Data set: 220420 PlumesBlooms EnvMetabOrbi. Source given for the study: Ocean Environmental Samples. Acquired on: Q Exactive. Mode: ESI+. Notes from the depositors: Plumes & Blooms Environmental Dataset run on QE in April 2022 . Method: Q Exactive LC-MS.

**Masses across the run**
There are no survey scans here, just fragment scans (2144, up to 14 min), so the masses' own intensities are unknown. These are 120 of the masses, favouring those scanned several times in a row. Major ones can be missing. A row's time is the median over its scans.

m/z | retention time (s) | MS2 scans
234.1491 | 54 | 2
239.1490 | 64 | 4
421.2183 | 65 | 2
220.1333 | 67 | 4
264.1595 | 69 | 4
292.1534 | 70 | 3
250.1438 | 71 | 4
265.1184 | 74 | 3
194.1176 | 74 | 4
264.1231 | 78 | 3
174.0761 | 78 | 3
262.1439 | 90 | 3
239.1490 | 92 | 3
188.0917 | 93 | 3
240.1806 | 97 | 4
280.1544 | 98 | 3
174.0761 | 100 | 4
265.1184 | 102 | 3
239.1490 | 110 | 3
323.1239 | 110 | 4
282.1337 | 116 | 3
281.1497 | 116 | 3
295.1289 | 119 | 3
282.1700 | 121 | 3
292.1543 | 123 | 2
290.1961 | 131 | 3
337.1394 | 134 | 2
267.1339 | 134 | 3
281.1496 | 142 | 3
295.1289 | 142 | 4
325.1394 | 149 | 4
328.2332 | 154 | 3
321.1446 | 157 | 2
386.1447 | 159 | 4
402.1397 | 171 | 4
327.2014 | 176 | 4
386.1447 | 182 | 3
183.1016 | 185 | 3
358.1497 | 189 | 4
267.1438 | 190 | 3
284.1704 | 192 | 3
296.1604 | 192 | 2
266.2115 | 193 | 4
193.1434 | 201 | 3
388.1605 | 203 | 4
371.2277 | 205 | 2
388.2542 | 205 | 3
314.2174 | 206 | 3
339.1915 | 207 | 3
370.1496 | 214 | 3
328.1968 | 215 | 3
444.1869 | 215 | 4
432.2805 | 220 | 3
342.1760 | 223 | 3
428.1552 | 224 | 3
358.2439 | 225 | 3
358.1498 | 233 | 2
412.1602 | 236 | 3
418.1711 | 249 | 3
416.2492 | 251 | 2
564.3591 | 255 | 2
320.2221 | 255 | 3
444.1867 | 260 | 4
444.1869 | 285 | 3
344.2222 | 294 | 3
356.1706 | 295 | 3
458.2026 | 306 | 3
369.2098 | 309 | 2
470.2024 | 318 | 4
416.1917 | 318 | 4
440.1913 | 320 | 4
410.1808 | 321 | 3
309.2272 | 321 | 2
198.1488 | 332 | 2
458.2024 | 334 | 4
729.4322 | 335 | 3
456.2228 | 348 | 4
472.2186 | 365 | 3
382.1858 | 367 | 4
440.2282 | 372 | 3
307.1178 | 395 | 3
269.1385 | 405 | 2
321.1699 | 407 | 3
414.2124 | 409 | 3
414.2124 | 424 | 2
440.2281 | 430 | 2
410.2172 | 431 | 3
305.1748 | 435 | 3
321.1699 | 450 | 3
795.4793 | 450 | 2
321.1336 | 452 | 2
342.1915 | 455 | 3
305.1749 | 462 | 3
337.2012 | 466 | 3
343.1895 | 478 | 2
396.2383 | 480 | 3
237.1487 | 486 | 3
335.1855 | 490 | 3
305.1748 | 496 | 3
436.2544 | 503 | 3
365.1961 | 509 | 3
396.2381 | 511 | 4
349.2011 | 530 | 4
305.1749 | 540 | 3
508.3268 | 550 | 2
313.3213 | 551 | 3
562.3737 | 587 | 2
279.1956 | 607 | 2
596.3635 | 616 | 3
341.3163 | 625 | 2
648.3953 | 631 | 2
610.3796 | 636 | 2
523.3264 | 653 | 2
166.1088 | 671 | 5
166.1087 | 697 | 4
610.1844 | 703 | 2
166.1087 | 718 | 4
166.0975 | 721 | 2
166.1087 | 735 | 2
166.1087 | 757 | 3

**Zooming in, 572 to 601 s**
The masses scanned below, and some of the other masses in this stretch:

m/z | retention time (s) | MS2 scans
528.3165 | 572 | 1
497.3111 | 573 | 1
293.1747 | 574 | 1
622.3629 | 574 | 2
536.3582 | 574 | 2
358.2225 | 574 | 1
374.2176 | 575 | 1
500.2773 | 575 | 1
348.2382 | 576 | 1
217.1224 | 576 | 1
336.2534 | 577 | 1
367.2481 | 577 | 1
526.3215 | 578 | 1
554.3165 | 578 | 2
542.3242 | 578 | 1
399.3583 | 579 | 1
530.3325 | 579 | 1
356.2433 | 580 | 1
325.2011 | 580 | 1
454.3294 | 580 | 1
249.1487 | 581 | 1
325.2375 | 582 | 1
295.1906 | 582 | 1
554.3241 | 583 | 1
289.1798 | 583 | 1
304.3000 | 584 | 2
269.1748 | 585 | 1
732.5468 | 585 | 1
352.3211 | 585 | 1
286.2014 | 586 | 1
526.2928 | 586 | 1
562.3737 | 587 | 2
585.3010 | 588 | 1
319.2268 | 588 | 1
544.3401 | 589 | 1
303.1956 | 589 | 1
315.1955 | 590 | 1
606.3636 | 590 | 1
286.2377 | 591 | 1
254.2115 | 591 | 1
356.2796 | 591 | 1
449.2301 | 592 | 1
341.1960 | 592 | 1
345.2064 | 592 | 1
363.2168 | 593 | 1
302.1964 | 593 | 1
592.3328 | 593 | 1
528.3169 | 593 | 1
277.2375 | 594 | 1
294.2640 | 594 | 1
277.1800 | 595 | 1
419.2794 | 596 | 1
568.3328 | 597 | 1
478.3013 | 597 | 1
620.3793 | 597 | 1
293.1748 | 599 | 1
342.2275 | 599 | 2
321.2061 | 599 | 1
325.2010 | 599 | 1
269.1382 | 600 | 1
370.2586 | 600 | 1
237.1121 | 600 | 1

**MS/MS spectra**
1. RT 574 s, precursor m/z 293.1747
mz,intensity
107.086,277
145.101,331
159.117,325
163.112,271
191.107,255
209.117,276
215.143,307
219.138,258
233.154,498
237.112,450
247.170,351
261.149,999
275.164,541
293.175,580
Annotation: Composition C17H25O4+; not identified further. (p = 1.00).
Annotated peaks: 293.175 = C17H25O4+ precursor; 275.164 = C17H23O3+ (loss of H2O); 261.149 = C16H21O3+ (loss of CH4O); 247.170 = C16H23O2+ (loss of CH2O2); 237.112 = C13H17O4+ (loss of C4H8); 233.154 = C15H21O2+ (loss of C2H4O2); 219.138 = C14H19O2+ (loss of C3H6O2); 215.143 = C15H19O+ (loss of C2H6O3); 209.117 = C12H17O3+ (loss of C5H8O); 191.107 = C12H15O2+ (loss of C5H10O2); 163.112 = C11H15O+ (loss of C6H10O3); 159.117 = C12H15+ (loss of C5H10O4); 145.101 = C11H13+ (loss of C6H12O4); 107.086 = C8H11+ (loss of C9H14O4)

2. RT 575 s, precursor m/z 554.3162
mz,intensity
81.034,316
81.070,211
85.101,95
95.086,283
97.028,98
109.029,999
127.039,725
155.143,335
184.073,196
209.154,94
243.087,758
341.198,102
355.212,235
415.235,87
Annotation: Likely formula C25H44O12 ([M+NH4]+, ion C25H48NO12+). (p = 0.99). Class: Saccharolipids.
Annotated peaks: 243.087 = C11H15O6+; 209.154 = C13H21O2+; 155.143 = C10H19O+; 127.039 = C6H7O3+; 109.029 = C6H5O2+; 97.028 = C5H5O2+; 95.086 = C7H11+; 85.101 = C6H13+; 81.070 = C6H9+; 81.034 = C5H5O+

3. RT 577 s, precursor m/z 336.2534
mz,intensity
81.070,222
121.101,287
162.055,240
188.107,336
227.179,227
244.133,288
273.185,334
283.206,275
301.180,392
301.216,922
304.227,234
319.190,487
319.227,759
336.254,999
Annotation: Composition C20H34NO3+; not identified further. (p = 1.00).
Annotated peaks: 336.254 = C20H34NO3+ precursor; 319.227 = C20H31O3+ (loss of NH3); 304.227 = C19H30NO2+ (loss of CH4O); 301.216 = C20H29O2+ (loss of H2O + NH3); 283.206 = C20H27O+ (loss of 2 H2O + NH3); 273.185 = C18H25O2+; 227.179 = C17H23+; 162.055 = C9H8NO2+; 121.101 = C9H13+; 81.070 = C6H9+

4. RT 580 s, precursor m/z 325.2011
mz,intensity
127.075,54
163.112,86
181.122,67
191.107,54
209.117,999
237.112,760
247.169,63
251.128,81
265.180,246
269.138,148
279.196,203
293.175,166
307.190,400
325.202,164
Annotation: Composition C18H29O5+; not identified further. (p = 0.97).
Annotated peaks: 325.202 = C18H29O5+ precursor; 307.190 = C18H27O4+ (loss of H2O); 293.175 = C17H25O4+ (loss of CH4O); 279.196 = C17H27O3+ (loss of CH2O2); 269.138 = C14H21O5+ (loss of C4H8); 265.180 = C16H25O3+ (loss of C2H4O2); 251.128 = C14H19O4+ (loss of C4H10O); 247.169 = C16H23O2+ (loss of C2H6O3); 237.112 = C13H17O4+ (loss of C5H12O); 209.117 = C12H17O3+ (loss of C6H12O2); 191.107 = C12H15O2+ (loss of C6H14O3); 181.122 = C11H17O2+ (loss of C7H12O3); 163.112 = C11H15O+ (loss of C7H14O4); 127.075 = C7H11O2+ (loss of C11H18O3)

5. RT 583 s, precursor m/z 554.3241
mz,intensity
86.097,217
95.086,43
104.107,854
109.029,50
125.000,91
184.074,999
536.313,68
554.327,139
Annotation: Level 3: LPC 21:6 | C29H48NO7P | [M+H]+.
Annotated peaks: 554.327 = C29H49NO7P+ precursor; 536.313 = C29H47NO6P+ (loss of H2O); 184.074 = C5H15NO4P+; 125.000 = C2H6O4P+; 109.029 = C6H5O2+; 104.107 = C5H14NO+; 95.086 = C7H11+; 86.097 = C5H12N+

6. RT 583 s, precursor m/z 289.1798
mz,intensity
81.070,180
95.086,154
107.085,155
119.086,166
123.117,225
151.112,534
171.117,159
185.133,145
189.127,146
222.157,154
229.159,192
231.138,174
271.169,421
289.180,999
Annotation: Composition C18H25O3+; not identified further. (p = 0.99).
Annotated peaks: 289.180 = C18H25O3+ precursor; 271.169 = C18H23O2+ (loss of H2O); 231.138 = C15H19O2+ (loss of C3H6O); 229.159 = C16H21O+ (loss of C2H4O2); 189.127 = C13H17O+ (loss of C5H8O2); 185.133 = C14H17+ (loss of C4H8O3); 171.117 = C13H15+ (loss of C5H10O3); 151.112 = C10H15O+ (loss of C8H10O2); 123.117 = C9H15+ (loss of C9H10O3); 119.086 = C9H11+ (loss of C9H14O3); 107.085 = C8H11+ (loss of C10H14O3); 95.086 = C7H11+ (loss of C11H14O3); 81.070 = C6H9+

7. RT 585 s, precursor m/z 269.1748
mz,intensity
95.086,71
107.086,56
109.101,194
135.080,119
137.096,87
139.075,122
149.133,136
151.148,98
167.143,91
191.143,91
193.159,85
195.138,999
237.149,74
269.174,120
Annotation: Composition C15H25O4+; not identified further. (p = 1.00).
Annotated peaks: 269.174 = C15H25O4+ precursor; 237.149 = C14H21O3+ (loss of CH4O); 195.138 = C12H19O2+ (loss of C3H6O2); 193.159 = C13H21O+ (loss of C2H4O3); 191.143 = C13H19O+ (loss of C2H6O3); 167.143 = C11H19O+ (loss of C4H6O3); 151.148 = C11H19+ (loss of C4H6O4); 149.133 = C11H17+ (loss of C4H8O4); 139.075 = C8H11O2+ (loss of C7H14O2); 137.096 = C9H13O+ (loss of C6H12O3); 135.080 = C9H11O+ (loss of C6H14O3); 109.101 = C8H13+ (loss of C7H12O4); 107.086 = C8H11+ (loss of C7H14O4); 95.086 = C7H11+ (loss of C8H14O4)

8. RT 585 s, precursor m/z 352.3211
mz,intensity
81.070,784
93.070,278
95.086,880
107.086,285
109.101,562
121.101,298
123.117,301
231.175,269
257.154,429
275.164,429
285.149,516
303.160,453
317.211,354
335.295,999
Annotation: Composition C22H42NO2+; not identified further. (p = 0.98).
Annotated peaks: 335.295 = C22H39O2+ (loss of NH3); 123.117 = C9H15+; 121.101 = C9H13+; 109.101 = C8H13+; 107.086 = C8H11+; 95.086 = C7H11+; 93.070 = C7H9+; 81.070 = C6H9+

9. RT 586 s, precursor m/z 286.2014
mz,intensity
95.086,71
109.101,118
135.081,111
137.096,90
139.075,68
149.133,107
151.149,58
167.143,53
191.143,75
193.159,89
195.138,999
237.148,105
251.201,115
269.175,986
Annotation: Composition C15H28NO4+; not identified further. (p = 1.00).
Annotated peaks: 269.175 = C15H25O4+ (loss of NH3); 237.148 = C14H21O3+; 195.138 = C12H19O2+ (loss of C3H9NO2); 193.159 = C13H21O+ (loss of C2H7NO3); 191.143 = C13H19O+; 167.143 = C11H19O+ (loss of C4H9NO3); 151.149 = C11H19+ (loss of C4H9NO4); 149.133 = C11H17+ (loss of C4H11NO4); 139.075 = C8H11O2+ (loss of C7H17NO2); 137.096 = C9H13O+ (loss of C6H15NO3); 135.081 = C9H11O+; 109.101 = C8H13+ (loss of C7H15NO4); 95.086 = C7H11+ (loss of C8H17NO4)

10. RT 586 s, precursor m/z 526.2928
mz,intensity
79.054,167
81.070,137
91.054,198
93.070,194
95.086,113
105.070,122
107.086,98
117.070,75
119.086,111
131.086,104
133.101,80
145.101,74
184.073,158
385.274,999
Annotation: Composition C27H45NO7P+; not identified further. (p = 1.00). Class: Glycerophospholipids.
Annotated peaks: 385.274 = C25H37O3+ (loss of C2H8NO4P); 184.073 = C5H15NO4P+; 145.101 = C11H13+; 133.101 = C10H13+; 131.086 = C10H11+; 119.086 = C9H11+; 117.070 = C9H9+; 107.086 = C8H11+; 105.070 = C8H9+; 95.086 = C7H11+; 93.070 = C7H9+; 91.054 = C7H7+; 81.070 = C6H9+; 79.054 = C6H7+

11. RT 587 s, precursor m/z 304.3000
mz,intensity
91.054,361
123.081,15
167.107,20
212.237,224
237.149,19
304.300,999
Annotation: [M]+ of C21H38N: Benzododecinium, CCCCCCCCCCCC[N+](C)(C)Cc1ccccc1, or an isomer much like it. (p = 0.93). Class: Benzene and substituted derivatives.
Annotated peaks: 304.300 = C21H38N+ precursor; 212.237 = C14H30N+ (loss of C7H8); 91.054 = C7H7+

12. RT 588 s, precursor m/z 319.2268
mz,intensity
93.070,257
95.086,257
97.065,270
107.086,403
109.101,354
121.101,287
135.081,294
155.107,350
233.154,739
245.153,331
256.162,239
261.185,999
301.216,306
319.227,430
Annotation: Composition C20H31O3+; not identified further. (p = 1.00).
Annotated peaks: 319.227 = C20H31O3+ precursor; 301.216 = C20H29O2+ (loss of H2O); 261.185 = C17H25O2+ (loss of C3H6O); 245.153 = C16H21O2+ (loss of C4H10O); 233.154 = C15H21O2+ (loss of C5H10O); 155.107 = C9H15O2+ (loss of C11H16O); 135.081 = C9H11O+ (loss of C11H20O2); 121.101 = C9H13+ (loss of C11H18O3); 109.101 = C8H13+; 107.086 = C8H11+; 97.065 = C6H9O+; 95.086 = C7H11+; 93.070 = C7H9+

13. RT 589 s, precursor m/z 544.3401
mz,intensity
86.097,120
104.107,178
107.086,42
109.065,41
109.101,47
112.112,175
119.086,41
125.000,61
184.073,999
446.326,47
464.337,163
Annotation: Level 3: LPC 20:4 | C28H50NO7P | [M+H]+.
Annotated peaks: 446.326 = C27H44NO4+; 184.073 = C5H15NO4P+; 125.000 = C2H6O4P+; 119.086 = C9H11+; 112.112 = C7H14N+; 109.101 = C8H13+; 109.065 = C7H9O+; 107.086 = C8H11+; 104.107 = C5H14NO+; 86.097 = C5H12N+

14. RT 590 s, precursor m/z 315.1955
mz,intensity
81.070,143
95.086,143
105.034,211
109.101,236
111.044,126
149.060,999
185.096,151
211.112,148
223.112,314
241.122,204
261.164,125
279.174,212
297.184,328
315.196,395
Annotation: Composition C20H27O3+; not identified further. (p = 1.00).
Annotated peaks: 315.196 = C20H27O3+ precursor; 279.174 = C20H23O+ (loss of 2 H2O); 261.164 = C20H21+ (loss of 3 H2O); 241.122 = C16H17O2+ (loss of C4H10O); 211.112 = C15H15O+ (loss of C5H12O2); 185.096 = C13H13O+ (loss of C7H14O2); 149.060 = C9H9O2+ (loss of C11H18O); 111.044 = C6H7O2+; 109.101 = C8H13+; 105.034 = C7H5O+; 95.086 = C7H11+; 81.070 = C6H9+

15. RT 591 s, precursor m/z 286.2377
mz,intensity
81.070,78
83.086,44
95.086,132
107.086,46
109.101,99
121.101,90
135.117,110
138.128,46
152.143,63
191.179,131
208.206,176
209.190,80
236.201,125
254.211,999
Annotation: Composition C16H32NO3+; not identified further. (p = 1.00).
Annotated peaks: 254.211 = C15H28NO2+ (loss of CH4O); 236.201 = C15H26NO+; 209.190 = C14H25O+ (loss of C2H7NO2); 208.206 = C14H26N+ (loss of C2H6O3); 191.179 = C14H23+; 152.143 = C10H18N+ (loss of C6H14O3); 138.128 = C9H16N+ (loss of C7H16O3); 135.117 = C10H15+; 121.101 = C9H13+; 109.101 = C8H13+ (loss of C8H19NO3); 107.086 = C8H11+; 95.086 = C7H11+ (loss of C9H21NO3); 83.086 = C6H11+; 81.070 = C6H9+

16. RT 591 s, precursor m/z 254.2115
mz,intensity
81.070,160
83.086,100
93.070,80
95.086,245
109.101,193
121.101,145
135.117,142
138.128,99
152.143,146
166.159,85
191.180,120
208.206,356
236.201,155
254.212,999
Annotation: Composition C15H28NO2+; not identified further. (p = 0.99).
Annotated peaks: 254.212 = C15H28NO2+ precursor; 236.201 = C15H26NO+ (loss of H2O); 208.206 = C14H26N+ (loss of CH2O2); 191.180 = C14H23+ (loss of CH5NO2); 166.159 = C11H20N+ (loss of C4H8O2); 152.143 = C10H18N+ (loss of C5H10O2); 138.128 = C9H16N+ (loss of C6H12O2); 135.117 = C10H15+ (loss of C5H13NO2); 121.101 = C9H13+ (loss of C6H15NO2); 109.101 = C8H13+ (loss of C7H15NO2); 95.086 = C7H11+ (loss of C8H17NO2); 93.070 = C7H9+ (loss of C8H19NO2); 83.086 = C6H11+ (loss of C9H17NO2); 81.070 = C6H9+ (loss of C9H19NO2)

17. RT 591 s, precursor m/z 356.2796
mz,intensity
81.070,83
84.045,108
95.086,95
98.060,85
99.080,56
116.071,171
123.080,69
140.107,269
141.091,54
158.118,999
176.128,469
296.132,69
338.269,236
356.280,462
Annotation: Composition C20H38NO4+; not identified further. (p = 1.00).
Annotated peaks: 356.280 = C20H38NO4+ precursor; 338.269 = C20H36NO3+ (loss of H2O); 176.128 = C8H18NO3+ (loss of C12H20O); 158.118 = C8H16NO2+ (loss of C12H22O2); 141.091 = C8H13O2+; 140.107 = C8H14NO+; 123.080 = C8H11O+; 116.071 = C5H10NO2+; 99.080 = C6H11O+; 98.060 = C5H8NO+; 95.086 = C7H11+; 84.045 = C4H6NO+; 81.070 = C6H9+

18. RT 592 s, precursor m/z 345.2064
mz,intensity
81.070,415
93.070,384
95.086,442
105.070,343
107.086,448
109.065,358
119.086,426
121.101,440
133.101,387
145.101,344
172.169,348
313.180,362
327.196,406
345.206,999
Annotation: Composition C21H29O4+; not identified further. (p = 1.00).
Annotated peaks: 345.206 = C21H29O4+ precursor; 327.196 = C21H27O3+ (loss of H2O); 313.180 = C20H25O3+ (loss of CH4O); 145.101 = C11H13+; 133.101 = C10H13+; 121.101 = C9H13+; 119.086 = C9H11+; 109.065 = C7H9O+; 107.086 = C8H11+; 105.070 = C8H9+; 95.086 = C7H11+; 93.070 = C7H9+; 81.070 = C6H9+

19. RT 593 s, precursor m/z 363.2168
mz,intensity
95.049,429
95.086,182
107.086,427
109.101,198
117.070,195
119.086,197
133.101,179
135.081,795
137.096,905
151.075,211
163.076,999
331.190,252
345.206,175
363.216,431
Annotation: Likely formula C21H30O5 ([M+H]+, ion C21H31O5+). (p = 0.87).
Annotated peaks: 363.216 = C21H31O5+ precursor; 345.206 = C21H29O4+ (loss of H2O); 331.190 = C20H27O4+ (loss of CH4O); 163.076 = C10H11O2+; 151.075 = C9H11O2+; 137.096 = C9H13O+; 135.081 = C9H11O+; 133.101 = C10H13+; 119.086 = C9H11+; 117.070 = C9H9+; 109.101 = C8H13+; 107.086 = C8H11+; 95.086 = C7H11+; 95.049 = C6H7O+

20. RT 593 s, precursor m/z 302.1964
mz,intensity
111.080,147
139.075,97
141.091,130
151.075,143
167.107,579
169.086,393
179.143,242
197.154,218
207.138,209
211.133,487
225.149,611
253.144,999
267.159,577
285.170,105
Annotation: Composition C15H28NO5+; not identified further. (p = 1.00).
Annotated peaks: 285.170 = C15H25O5+ (loss of NH3); 267.159 = C15H23O4+ (loss of H2O + NH3); 253.144 = C14H21O4+; 225.149 = C13H21O3+ (loss of C2H7NO2); 211.133 = C12H19O3+ (loss of C3H9NO2); 207.138 = C13H19O2+; 197.154 = C12H21O2+ (loss of C3H7NO3); 179.143 = C12H19O+ (loss of C3H9NO4); 169.086 = C9H13O3+ (loss of C6H15NO2); 167.107 = C10H15O2+ (loss of C5H13NO3); 151.075 = C9H11O2+; 141.091 = C8H13O2+ (loss of C7H15NO3); 139.075 = C8H11O2+ (loss of C7H17NO3); 111.080 = C7H11O+ (loss of C8H17NO4)

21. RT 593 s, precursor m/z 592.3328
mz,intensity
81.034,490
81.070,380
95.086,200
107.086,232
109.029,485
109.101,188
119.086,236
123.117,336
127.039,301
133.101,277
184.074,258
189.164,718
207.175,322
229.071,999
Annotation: Likely formula C28H46O12 ([M+NH4]+, ion C28H50NO12+). (p = 0.98).
Annotated peaks: 229.071 = C10H13O6+; 207.175 = C14H23O+; 189.164 = C14H21+; 133.101 = C10H13+; 127.039 = C6H7O3+; 123.117 = C9H15+; 119.086 = C9H11+; 109.101 = C8H13+; 109.029 = C6H5O2+; 107.086 = C8H11+; 95.086 = C7H11+; 81.070 = C6H9+; 81.034 = C5H5O+

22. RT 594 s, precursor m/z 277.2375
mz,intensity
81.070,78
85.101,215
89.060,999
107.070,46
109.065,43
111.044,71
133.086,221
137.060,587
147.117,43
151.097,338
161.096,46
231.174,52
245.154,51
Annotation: Likely formula C15H32O4 ([M+H]+, ion C15H33O4+). (p = 1.00).
Possible structures for C15H32O4 [M+H]+ (probability): 2-[2-(2-nonoxyethoxy)ethoxy]ethanol, CCCCCCCCCOCCOCCOCCO 0.44; other 0.56
Annotated peaks: 151.097 = C6H15O4+ (loss of C9H18); 147.117 = C11H15+; 109.065 = C7H9O+; 107.070 = C4H11O3+ (loss of C11H22O); 85.101 = C6H13+ (loss of C9H20O4); 81.070 = C6H9+

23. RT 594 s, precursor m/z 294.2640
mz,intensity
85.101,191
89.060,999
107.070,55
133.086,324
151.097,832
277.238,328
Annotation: Elutes with scan 22, and together they fit one molecule, C15H32O4, as [M+H]+ there and [M+NH4]+ here. So this ion is probably C15H36NO4+.
Possible structures for C15H32O4 [M+NH4]+ (probability): 2-[2-(2-nonoxyethoxy)ethoxy]ethanol, CCCCCCCCCOCCOCCOCCO 0.45; 2-[2-[2-(7-methyloctoxy)ethoxy]ethoxy]ethanol, CC(C)CCCCCCOCCOCCOCCO 0.04; other 0.51
Annotated peaks: 277.238 = C15H33O4+ (loss of NH3); 151.097 = C6H15O4+ (loss of C9H21N); 107.070 = C4H11O3+ (loss of C11H25NO); 85.101 = C6H13+

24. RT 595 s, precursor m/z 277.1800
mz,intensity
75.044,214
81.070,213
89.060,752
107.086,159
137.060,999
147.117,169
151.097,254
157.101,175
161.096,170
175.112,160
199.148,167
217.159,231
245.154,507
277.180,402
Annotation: Composition C17H25O3+; not identified further. (p = 1.00).
Annotated peaks: 277.180 = C17H25O3+ precursor; 245.154 = C16H21O2+ (loss of CH4O); 217.159 = C15H21O+ (loss of C2H4O2); 199.148 = C15H19+ (loss of C2H6O3); 175.112 = C12H15O+ (loss of C5H10O2); 161.096 = C11H13O+ (loss of C6H12O2); 157.101 = C12H13+ (loss of C5H12O3); 147.117 = C11H15+ (loss of C6H10O3); 137.060 = C8H9O2+ (loss of C9H16O); 107.086 = C8H11+ (loss of C9H14O3); 81.070 = C6H9+ (loss of C11H16O3); 75.044 = C3H7O2+

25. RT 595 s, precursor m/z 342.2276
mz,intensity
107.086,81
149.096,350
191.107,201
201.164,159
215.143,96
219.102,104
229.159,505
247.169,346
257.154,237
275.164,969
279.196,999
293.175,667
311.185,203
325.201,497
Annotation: Likely formula C18H28O5 ([M+NH4]+, ion C18H32NO5+). (p = 0.99).
Annotated peaks: 325.201 = C18H29O5+ (loss of NH3); 311.185 = C17H27O5+ (loss of CH5N); 293.175 = C17H25O4+; 279.196 = C17H27O3+ (loss of CH5NO2); 275.164 = C17H23O3+; 257.154 = C17H21O2+; 247.169 = C16H23O2+; 229.159 = C16H21O+; 215.143 = C15H19O+; 201.164 = C15H21+; 149.096 = C10H13O+ (loss of C8H19NO4); 107.086 = C8H11+

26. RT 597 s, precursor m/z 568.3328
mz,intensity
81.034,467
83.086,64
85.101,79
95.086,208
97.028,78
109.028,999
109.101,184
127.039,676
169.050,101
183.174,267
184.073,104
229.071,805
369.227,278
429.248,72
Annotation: Likely formula C26H46O12 ([M+NH4]+, ion C26H50NO12+). (p = 0.99).
Annotated peaks: 229.071 = C10H13O6+; 183.174 = C12H23O+; 169.050 = C8H9O4+; 127.039 = C6H7O3+; 109.101 = C8H13+; 109.028 = C6H5O2+; 97.028 = C5H5O2+; 95.086 = C7H11+; 85.101 = C6H13+; 83.086 = C6H11+; 81.034 = C5H5O+

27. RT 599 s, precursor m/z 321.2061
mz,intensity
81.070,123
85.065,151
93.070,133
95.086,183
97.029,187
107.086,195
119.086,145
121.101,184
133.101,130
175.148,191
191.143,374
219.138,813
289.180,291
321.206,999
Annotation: Composition C19H29O4+; not identified further. (p = 1.00).
Annotated peaks: 321.206 = C19H29O4+ precursor; 289.180 = C18H25O3+ (loss of CH4O); 219.138 = C14H19O2+ (loss of C5H10O2); 191.143 = C13H19O+ (loss of C6H10O3); 175.148 = C13H19+ (loss of C6H10O4); 133.101 = C10H13+ (loss of C9H16O4); 121.101 = C9H13+; 119.086 = C9H11+; 107.086 = C8H11+; 97.029 = C5H5O2+; 95.086 = C7H11+; 93.070 = C7H9+; 85.065 = C5H9O+; 81.070 = C6H9+

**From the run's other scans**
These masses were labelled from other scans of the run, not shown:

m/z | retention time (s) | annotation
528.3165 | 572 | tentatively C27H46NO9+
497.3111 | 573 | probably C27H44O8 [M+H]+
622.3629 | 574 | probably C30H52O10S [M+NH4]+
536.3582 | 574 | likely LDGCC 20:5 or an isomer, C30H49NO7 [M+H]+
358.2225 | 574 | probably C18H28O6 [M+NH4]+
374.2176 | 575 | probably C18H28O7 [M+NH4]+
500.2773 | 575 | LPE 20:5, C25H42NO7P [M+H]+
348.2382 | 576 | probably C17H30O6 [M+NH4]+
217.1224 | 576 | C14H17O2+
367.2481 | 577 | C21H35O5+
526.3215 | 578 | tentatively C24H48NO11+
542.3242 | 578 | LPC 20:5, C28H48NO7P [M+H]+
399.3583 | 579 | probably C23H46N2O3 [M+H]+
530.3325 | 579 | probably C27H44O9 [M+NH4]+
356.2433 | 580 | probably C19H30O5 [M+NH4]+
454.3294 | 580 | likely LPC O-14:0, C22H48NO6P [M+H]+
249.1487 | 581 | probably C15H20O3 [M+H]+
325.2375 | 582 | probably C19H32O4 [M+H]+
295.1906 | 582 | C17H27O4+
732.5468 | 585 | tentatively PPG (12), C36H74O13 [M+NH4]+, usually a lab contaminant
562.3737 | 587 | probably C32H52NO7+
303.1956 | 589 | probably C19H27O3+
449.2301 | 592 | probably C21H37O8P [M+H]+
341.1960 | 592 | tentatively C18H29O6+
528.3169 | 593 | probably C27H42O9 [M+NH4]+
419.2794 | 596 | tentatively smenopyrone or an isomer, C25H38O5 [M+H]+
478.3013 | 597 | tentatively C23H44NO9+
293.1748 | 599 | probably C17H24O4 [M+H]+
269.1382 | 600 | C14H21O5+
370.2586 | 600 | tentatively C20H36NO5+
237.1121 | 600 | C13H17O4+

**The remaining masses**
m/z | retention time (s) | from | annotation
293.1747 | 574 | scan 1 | C17H25O4+
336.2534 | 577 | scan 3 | C20H34NO3+
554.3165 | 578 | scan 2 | probably C25H44O12 [M+NH4]+
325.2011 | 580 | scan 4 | C18H29O5+
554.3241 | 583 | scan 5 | LPC 21:6, C29H48NO7P [M+H]+
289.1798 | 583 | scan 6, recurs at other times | C18H25O3+ (perhaps background, or a peak's tail)
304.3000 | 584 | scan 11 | Benzododecinium or an isomer, C21H38N [M]+, usually a lab contaminant
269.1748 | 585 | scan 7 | C15H25O4+
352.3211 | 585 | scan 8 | C22H42NO2+
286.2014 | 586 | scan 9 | C15H28NO4+
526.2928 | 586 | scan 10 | C27H45NO7P+
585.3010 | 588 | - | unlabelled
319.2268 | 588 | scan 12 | C20H31O3+
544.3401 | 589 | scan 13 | LPC 20:4, C28H50NO7P [M+H]+
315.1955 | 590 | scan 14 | C20H27O3+
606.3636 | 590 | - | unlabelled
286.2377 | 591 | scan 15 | C16H32NO3+
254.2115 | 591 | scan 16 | C15H28NO2+
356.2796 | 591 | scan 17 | C20H38NO4+
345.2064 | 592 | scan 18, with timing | probably [M+H-H2O]+ of the molecule that gives 363.2168 (C21H30O5)
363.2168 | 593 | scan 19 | probably C21H30O5 [M+H]+
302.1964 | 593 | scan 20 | C15H28NO5+
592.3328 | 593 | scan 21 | probably C28H46O12 [M+NH4]+
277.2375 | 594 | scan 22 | probably C15H32O4 [M+H]+
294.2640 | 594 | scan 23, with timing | probably [M+NH4]+ of the molecule that gives 277.2375 (C15H32O4)
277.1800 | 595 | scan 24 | C17H25O3+
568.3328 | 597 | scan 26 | probably C26H46O12 [M+NH4]+
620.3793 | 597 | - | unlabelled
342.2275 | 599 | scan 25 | probably C18H28O5 [M+NH4]+
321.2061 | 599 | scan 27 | C19H29O4+
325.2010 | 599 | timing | probably [M+H]+ of the molecule that gives 342.2275 (C18H28O5)

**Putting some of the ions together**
- At 593 s, 2 masses probably come from one molecule, C21H30O5: 363.2168 [M+H]+ and 345.2064 [M+H-H2O]+.
- At 594 s, 2 masses probably come from one molecule, C15H32O4: 277.2375 [M+H]+ and 294.2640 [M+NH4]+.
- At 599 s, 2 masses probably come from one molecule, C18H28O5: 342.2275 [M+NH4]+ and 325.2010 [M+H]+.